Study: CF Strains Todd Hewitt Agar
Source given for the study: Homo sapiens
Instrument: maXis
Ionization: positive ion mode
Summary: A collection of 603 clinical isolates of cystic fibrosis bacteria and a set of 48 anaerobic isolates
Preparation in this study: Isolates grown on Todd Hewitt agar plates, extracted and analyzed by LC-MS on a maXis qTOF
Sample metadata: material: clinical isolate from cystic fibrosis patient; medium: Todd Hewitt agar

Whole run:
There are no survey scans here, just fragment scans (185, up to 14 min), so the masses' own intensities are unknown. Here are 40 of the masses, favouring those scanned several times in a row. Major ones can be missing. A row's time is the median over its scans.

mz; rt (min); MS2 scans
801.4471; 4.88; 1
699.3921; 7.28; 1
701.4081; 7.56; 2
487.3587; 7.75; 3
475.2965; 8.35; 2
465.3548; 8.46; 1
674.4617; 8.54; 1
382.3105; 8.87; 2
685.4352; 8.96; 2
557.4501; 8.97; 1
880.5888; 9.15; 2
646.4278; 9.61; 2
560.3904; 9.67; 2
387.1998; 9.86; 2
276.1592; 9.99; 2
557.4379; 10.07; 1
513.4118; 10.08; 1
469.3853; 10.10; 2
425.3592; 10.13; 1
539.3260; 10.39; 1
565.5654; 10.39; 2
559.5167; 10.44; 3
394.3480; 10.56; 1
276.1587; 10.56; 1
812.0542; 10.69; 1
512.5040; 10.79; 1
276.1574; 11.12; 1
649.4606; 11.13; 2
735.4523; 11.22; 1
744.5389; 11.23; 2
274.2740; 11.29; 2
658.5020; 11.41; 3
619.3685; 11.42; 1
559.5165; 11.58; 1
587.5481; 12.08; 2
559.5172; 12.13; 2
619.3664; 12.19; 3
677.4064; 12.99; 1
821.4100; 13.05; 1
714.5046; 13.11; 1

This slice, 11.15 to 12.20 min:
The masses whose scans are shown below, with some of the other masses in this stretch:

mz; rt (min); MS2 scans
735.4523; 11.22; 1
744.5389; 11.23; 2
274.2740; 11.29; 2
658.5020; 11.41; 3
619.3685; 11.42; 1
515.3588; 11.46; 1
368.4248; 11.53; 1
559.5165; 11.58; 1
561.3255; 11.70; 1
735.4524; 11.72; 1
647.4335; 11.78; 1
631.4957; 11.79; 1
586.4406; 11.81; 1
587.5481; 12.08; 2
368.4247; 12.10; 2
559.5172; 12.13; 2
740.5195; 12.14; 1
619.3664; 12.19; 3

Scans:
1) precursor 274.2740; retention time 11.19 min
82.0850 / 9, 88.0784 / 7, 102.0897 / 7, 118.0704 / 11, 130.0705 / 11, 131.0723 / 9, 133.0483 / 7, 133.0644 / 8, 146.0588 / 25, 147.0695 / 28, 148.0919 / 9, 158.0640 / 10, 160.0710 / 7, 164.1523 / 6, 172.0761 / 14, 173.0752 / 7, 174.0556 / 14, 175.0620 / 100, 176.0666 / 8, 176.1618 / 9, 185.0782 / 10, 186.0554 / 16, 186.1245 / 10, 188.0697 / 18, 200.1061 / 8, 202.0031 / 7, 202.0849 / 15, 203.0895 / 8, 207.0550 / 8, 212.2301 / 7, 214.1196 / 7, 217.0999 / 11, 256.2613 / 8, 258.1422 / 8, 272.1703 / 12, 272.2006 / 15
Tentative composition C16H36NO2+. Some main peaks are unassigned, so the spectrum may be mixed.

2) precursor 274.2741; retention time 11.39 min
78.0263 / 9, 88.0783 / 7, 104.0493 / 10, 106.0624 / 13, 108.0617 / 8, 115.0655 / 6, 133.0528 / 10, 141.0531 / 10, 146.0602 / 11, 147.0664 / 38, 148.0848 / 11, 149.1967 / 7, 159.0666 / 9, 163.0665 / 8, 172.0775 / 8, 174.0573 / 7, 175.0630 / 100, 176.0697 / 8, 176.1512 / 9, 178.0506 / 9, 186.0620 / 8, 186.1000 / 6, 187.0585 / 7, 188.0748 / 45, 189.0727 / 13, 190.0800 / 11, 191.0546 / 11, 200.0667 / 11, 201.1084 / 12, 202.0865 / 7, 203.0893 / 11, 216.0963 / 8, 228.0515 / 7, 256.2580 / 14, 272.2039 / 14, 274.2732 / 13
Tentative composition C16H36NO2+. Some main peaks are unassigned, so the spectrum may be mixed.

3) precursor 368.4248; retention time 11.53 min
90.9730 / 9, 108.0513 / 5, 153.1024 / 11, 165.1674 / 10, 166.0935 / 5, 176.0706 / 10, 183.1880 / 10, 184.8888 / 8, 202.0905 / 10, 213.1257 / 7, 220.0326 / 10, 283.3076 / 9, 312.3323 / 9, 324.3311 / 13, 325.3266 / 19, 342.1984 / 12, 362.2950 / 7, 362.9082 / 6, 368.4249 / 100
Tentative composition C25H54N+. A better scan would help confirm this.

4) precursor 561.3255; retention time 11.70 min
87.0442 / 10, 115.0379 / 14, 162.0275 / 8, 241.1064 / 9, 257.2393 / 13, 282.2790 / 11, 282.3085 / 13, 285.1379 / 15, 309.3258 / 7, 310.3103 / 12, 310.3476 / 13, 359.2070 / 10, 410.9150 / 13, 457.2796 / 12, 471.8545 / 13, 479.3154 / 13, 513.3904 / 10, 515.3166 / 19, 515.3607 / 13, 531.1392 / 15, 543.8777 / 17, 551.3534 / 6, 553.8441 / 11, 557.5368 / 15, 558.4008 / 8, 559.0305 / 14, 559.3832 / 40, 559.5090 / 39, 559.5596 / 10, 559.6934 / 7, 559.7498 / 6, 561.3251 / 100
Mass differences fit CH2O2 to 515.3166. By mass alone: 87.0442 C4H7O2+. No formula scored well. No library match.

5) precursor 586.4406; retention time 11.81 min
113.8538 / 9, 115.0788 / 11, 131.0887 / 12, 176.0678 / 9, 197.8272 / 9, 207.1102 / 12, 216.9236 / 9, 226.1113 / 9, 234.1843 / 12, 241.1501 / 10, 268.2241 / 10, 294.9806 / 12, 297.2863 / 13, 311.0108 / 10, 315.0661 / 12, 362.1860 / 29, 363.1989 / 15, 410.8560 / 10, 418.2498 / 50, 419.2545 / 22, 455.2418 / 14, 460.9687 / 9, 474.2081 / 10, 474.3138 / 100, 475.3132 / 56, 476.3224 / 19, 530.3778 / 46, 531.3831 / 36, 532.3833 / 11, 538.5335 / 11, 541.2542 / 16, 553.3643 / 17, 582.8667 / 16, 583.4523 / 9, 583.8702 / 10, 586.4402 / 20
C36H61NO3P+; most likely C36H60NO3P as [M+H]+. No structure assigned. (p = 0.77). Class: Benzene and substituted derivatives. A better scan would help confirm this.
Annotated peaks: 586.4402 C36H61NO3P+ precursor; 530.3778 C32H53NO3P+ (loss of C4H8); 474.3138 C28H45NO3P+; 418.2498 C24H37NO3P+; 362.1860 C20H29NO3P+
Structure candidates for C36H60NO3P [M+H]+, most likely first: CCCCN(CCCC)P(=O)(Oc1ccc(C(C)(C)C)cc1C(C)(C)C)Oc1ccc(C(C)(C)C)cc1C(C)(C)C (in silico) (0.09); CC(C)(C)c1cc(C(C)(C)C)c(OP(N)(=O)Oc2c(C(C)(C)C)cc(C(C)(C)C)cc2C(C)(C)C)c(C(C)(C)C)c1 (in silico) (0.03); none of these (0.88)

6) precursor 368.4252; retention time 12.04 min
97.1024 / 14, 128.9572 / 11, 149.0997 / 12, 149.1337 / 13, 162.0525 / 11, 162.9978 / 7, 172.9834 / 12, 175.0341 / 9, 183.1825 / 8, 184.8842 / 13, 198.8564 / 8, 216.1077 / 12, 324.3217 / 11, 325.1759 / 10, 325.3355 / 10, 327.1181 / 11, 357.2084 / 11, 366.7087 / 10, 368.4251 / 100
Tentative composition C25H54N+. A better scan would help confirm this.

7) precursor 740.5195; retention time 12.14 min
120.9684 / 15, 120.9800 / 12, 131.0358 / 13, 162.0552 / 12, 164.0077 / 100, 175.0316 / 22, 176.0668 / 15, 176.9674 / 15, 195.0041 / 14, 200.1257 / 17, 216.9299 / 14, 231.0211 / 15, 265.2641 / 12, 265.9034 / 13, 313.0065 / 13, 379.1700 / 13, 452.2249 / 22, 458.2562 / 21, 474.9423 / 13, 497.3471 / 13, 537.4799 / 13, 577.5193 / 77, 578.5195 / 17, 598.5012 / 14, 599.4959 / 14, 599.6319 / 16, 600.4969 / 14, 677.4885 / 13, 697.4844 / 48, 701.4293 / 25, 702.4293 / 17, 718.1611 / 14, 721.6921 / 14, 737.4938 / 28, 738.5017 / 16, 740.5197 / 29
Tentatively the lipid PE 34:1 (C39H76NO8P, [M+Na]+).

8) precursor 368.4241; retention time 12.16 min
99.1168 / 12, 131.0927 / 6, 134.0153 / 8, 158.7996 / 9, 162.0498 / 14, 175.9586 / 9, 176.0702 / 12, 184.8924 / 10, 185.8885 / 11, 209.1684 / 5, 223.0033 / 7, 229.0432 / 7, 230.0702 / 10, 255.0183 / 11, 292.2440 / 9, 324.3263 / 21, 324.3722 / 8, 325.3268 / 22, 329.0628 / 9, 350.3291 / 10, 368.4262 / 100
Tentative composition C25H54N+. A better scan would help confirm this. Some main peaks are unassigned, so the spectrum may be mixed.

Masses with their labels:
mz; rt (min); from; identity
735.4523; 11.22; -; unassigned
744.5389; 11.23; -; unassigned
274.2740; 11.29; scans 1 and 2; tentatively C16H36NO2+ (the spectrum may be mixed)
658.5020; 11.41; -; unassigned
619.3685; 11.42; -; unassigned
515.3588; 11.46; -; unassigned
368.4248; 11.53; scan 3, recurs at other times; tentatively C25H54N+ (perhaps background, or a peak's tail)
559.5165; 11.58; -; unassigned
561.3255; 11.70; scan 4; unassigned
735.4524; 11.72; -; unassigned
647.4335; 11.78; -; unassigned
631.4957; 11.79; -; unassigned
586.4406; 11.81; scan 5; probably C36H60NO3P [M+H]+
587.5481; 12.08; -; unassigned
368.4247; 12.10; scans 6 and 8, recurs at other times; tentatively C25H54N+ (perhaps background, or a peak's tail)
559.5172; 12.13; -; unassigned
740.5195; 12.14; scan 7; tentatively PE 34:1, C39H76NO8P [M+Na]+
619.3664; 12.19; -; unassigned